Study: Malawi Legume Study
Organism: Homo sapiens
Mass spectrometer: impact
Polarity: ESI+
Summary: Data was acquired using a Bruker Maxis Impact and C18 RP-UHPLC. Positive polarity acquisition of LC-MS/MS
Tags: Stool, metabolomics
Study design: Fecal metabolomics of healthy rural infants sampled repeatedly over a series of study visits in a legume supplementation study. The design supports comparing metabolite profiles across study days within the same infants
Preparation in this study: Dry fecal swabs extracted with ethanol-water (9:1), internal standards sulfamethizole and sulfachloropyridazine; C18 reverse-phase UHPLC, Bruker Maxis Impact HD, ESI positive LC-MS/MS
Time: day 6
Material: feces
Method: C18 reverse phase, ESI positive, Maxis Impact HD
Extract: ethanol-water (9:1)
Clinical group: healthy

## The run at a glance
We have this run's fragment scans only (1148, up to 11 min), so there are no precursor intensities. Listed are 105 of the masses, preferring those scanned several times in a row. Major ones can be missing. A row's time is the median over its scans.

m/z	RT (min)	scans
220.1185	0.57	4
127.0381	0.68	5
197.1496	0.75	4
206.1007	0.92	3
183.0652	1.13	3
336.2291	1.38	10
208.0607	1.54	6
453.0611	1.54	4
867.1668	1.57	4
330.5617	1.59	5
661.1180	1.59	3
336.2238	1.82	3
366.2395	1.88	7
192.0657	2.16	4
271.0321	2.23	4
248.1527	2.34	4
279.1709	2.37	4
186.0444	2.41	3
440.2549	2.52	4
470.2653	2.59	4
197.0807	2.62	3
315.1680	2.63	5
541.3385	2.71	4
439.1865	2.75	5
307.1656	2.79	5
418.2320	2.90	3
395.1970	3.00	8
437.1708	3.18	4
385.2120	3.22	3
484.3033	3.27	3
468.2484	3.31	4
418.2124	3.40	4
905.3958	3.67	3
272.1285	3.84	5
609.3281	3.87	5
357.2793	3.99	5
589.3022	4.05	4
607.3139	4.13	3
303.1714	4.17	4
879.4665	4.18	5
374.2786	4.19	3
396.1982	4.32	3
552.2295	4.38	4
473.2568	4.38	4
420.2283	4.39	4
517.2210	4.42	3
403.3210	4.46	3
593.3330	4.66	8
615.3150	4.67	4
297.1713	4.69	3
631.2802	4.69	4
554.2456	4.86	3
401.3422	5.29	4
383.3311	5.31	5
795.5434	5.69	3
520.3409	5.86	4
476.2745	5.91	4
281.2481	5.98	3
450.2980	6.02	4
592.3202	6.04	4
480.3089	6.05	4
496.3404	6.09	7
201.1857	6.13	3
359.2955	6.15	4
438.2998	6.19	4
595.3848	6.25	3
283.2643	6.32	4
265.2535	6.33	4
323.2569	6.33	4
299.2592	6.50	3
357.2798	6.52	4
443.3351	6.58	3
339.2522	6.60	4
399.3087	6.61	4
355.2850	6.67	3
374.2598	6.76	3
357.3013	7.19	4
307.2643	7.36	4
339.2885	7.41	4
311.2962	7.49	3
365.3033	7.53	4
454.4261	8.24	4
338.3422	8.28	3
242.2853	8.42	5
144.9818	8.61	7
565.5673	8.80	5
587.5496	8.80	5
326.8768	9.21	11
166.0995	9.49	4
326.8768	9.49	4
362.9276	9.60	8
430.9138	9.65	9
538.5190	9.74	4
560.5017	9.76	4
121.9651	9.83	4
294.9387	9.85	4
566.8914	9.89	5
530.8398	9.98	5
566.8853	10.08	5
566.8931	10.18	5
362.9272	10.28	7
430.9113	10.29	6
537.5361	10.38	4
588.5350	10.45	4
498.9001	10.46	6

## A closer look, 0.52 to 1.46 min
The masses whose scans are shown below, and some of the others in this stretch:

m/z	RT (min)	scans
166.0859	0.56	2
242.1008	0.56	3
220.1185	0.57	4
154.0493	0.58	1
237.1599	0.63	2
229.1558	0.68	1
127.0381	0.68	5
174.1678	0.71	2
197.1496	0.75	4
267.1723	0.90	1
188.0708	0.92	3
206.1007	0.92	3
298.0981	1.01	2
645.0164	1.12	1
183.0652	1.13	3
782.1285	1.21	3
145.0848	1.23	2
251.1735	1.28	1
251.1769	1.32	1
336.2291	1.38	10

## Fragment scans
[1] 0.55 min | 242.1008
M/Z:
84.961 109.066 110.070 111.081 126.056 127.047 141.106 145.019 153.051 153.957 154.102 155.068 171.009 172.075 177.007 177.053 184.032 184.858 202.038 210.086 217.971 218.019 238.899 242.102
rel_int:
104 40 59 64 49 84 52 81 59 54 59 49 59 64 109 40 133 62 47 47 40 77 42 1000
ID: Ion formula C9H17NNaO5+; adduct and structure open. Another ion of the same compound would help confirm this.

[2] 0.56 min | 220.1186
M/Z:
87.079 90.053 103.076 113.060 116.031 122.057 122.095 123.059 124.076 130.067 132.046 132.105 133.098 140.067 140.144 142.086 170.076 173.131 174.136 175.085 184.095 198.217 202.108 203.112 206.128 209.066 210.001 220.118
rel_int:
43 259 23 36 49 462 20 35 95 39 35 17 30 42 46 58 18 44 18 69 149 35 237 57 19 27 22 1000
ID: [M+H]+ of C9H17NO5; best candidate, uncertain: pantothenic acid, CC(C)(CO)C(O)C(=O)NCCC(=O)O. This scan alone may not settle the call.
Possible structures for C9H17NO5 [M+H]+ (probability): pantothenic acid, CC(C)(CO)C(O)C(=O)NCCC(=O)O: 0.52 | something else: 0.48

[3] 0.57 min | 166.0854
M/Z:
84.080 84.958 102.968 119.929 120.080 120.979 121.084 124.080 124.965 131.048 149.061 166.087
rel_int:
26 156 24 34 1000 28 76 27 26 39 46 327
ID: Ion formula C9H12NO2+; adduct and structure open.

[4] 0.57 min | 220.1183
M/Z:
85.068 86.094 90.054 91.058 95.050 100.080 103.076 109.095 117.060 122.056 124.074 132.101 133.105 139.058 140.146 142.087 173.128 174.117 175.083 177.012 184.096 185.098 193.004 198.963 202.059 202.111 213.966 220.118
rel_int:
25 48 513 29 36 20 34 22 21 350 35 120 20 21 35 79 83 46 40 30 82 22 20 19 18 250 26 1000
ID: Likely pantothenic acid, CC(C)(CO)C(O)C(=O)NCCC(=O)O (C9H17NO5, [M+H]+). Class: Organooxygen compounds. This scan alone may not settle the call.
Possible structures for C9H17NO5 [M+H]+ (probability): pantothenic acid, CC(C)(CO)C(O)C(=O)NCCC(=O)O: 0.84 | something else: 0.16

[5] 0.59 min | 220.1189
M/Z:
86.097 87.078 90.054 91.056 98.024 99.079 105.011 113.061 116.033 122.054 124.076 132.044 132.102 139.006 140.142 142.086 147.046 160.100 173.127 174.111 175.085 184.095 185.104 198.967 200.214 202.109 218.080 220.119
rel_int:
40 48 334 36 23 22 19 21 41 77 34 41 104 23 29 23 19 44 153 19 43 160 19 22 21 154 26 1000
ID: [M+H]+ of C9H17NO5; best candidate, uncertain: pantothenic acid, CC(C)(CO)C(O)C(=O)NCCC(=O)O.
Possible structures for C9H17NO5 [M+H]+ (probability): pantothenic acid, CC(C)(CO)C(O)C(=O)NCCC(=O)O: 0.56 | something else: 0.44

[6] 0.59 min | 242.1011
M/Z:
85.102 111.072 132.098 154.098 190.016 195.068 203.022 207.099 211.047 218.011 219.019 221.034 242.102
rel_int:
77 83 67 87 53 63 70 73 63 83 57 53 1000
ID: Elutes with scan 4, and together they fit one molecule, C9H17NO5, as [M+H]+ there and [M+Na]+ here. That would make the ion C9H17NNaO5+.

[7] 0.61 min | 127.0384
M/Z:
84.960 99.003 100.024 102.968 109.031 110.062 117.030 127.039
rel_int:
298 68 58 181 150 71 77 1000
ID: Tentative composition C6H7O3+. This scan alone may not settle the call.

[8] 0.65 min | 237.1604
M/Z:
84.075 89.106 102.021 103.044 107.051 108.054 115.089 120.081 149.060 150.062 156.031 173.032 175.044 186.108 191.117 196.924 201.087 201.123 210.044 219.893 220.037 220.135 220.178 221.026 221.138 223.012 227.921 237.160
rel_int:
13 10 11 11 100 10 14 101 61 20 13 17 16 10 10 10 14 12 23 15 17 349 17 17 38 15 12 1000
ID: Tentative composition C13H21N2O2+.
Possible structures for C13H20N2O2 [M+H]+ (probability): N-(4-aminobutyl)-3-(4-hydroxyphenyl)propanimidic acid, NCCCCNC(=O)CCc1ccc(O)cc1: 0.14 | something else: 0.86

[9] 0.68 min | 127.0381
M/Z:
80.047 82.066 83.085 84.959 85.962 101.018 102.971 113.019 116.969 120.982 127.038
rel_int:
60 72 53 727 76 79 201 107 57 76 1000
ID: Reads as inorganic or metal-containing ion.

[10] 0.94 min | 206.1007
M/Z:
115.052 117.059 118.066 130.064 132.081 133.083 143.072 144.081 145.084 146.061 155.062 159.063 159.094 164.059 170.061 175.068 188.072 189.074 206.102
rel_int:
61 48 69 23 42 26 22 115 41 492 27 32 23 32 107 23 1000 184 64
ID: Low-mass fragments fit 144.081 C10H10N+, 118.066 C8H8N+.

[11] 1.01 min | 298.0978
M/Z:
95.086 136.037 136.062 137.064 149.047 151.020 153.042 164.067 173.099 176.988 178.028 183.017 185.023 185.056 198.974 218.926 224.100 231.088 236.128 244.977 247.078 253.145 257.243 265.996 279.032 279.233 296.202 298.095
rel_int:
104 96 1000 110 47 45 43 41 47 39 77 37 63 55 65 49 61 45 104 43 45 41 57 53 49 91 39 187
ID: [M+H]+ of C11H15N5O3S; best candidate, uncertain: 5'-methylthioadenosine, CSCC1OC(n2cnc3c(N)ncnc32)C(O)C1O.
Possible structures for C11H15N5O3S [M+H]+ (probability): 5'-methylthioadenosine, CSCC1OC(n2cnc3c(N)ncnc32)C(O)C1O: 0.56 | something else: 0.44

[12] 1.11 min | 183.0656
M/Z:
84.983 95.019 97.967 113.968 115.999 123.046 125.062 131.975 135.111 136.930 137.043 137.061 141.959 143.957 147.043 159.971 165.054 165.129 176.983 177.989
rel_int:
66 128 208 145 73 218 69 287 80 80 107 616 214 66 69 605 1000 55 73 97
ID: Ion formula C9H11O4+; adduct and structure open. This scan alone may not settle the call. Some main peaks are unassigned, so the spectrum may be mixed.

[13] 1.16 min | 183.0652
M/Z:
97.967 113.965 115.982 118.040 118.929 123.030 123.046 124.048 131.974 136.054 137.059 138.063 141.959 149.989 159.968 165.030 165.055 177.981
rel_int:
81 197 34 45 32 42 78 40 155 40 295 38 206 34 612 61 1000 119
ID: Ion C9H11O4+, likely [M+H]+ of C9H10O4; structure open. This scan alone may not settle the call.

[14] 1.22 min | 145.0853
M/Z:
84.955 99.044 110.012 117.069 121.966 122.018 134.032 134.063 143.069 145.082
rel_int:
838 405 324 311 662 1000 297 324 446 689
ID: Tentative composition C7H13O3+. This scan alone may not settle the call.

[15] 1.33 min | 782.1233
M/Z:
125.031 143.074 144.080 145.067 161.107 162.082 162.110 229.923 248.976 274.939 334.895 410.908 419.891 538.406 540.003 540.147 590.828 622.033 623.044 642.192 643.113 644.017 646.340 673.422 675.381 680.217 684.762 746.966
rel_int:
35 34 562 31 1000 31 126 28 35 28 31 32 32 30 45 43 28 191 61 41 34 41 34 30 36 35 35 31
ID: Low-mass fragments fit 161.107 C10H13N2+, 144.080 C10H10N+.

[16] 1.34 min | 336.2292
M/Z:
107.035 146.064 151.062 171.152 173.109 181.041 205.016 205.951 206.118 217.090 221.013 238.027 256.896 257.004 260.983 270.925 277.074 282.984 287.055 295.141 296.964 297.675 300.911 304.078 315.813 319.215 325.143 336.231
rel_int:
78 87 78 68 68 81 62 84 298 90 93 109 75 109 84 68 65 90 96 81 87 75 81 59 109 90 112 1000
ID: Ion formula C18H30N3O3+; adduct and structure open. This scan alone may not settle the call.

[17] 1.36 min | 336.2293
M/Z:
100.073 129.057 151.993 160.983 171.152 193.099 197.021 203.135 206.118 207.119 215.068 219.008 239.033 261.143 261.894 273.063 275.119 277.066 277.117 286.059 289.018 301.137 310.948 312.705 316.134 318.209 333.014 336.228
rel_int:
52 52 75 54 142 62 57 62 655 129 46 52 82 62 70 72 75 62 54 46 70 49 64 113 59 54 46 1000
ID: Ion formula C18H30N3O3+; adduct and structure open. This scan alone may not settle the call.

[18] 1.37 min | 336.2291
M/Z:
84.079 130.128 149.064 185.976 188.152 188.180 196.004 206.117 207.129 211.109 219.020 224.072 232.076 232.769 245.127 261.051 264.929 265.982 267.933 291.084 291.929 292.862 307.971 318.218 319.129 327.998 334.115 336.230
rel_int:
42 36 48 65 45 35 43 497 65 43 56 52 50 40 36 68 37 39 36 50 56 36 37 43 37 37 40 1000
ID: Ion C18H30N3O3+, likely [M+H]+ of C18H29N3O3; structure open. This scan alone may not settle the call.
Possible structures for C18H29N3O3 [M+H]+ (probability): CC(=O)NCCCCNCCCNC(=O)CCc1ccc(O)cc1 (in silico): 0.20 | something else: 0.80

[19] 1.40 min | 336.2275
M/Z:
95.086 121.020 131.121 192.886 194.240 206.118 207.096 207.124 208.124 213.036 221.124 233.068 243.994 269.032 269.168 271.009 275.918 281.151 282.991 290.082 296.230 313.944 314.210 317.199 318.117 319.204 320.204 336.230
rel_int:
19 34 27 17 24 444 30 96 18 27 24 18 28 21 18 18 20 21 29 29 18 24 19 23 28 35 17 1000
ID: Ion C18H30N3O3+, likely [M+H]+ of C18H29N3O3; structure open. Class: Phenols. This scan alone may not settle the call.
Possible structures for C18H29N3O3 [M+H]+ (probability): CC(=O)NCCCCNCCCNC(=O)CCc1ccc(O)cc1 (in silico): 0.20 | something else: 0.80

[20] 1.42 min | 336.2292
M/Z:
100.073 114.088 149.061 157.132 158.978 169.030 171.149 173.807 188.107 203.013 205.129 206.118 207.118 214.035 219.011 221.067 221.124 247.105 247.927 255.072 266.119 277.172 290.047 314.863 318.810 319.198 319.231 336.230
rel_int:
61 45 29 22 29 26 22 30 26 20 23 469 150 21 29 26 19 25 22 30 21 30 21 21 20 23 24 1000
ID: Ion C18H30N3O3+, likely [M+H]+ of C18H29N3O3; structure open. This scan alone may not settle the call.
Possible structures for C18H29N3O3 [M+H]+ (probability): CC(=O)NCCCCNCCCNC(=O)CCc1ccc(O)cc1 (in silico): 0.20 | something else: 0.80

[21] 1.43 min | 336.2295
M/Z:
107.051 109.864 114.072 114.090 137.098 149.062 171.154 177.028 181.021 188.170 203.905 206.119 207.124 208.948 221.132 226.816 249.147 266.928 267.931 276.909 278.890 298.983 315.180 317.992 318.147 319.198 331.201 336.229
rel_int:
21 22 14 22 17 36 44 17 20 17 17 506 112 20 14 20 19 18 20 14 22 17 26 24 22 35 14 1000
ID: Ion C18H30N3O3+, likely [M+H]+ of C18H29N3O3; structure open. This scan alone may not settle the call.

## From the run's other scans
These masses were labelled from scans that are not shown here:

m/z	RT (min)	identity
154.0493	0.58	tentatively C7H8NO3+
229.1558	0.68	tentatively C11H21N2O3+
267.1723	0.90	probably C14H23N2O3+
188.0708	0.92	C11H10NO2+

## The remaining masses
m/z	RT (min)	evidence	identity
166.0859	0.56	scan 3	C9H12NO2+
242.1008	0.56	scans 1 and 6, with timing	probably [M+Na]+ of the molecule that gives 220.1185 (likely pantothenic acid)
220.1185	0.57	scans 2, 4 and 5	likely pantothenic acid, C9H17NO5 [M+H]+
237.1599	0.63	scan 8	tentatively C13H21N2O2+
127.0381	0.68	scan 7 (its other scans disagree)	tentatively C6H7O3+
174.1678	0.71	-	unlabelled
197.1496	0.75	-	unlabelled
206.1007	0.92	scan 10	unlabelled
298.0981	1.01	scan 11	tentatively 5'-methylthioadenosine, C11H15N5O3S [M+H]+
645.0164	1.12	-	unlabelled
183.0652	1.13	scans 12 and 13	probably C9H10O4 [M+H]+
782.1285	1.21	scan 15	unlabelled
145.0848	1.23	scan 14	tentatively C7H13O3+
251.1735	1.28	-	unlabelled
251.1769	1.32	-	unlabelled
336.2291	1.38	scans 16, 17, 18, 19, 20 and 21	probably C18H29N3O3 [M+H]+

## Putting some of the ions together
- At 0.57 min, 2 masses probably come from one molecule, likely pantothenic acid (C9H17NO5): 220.1185 [M+H]+ and 242.1008 [M+Na]+.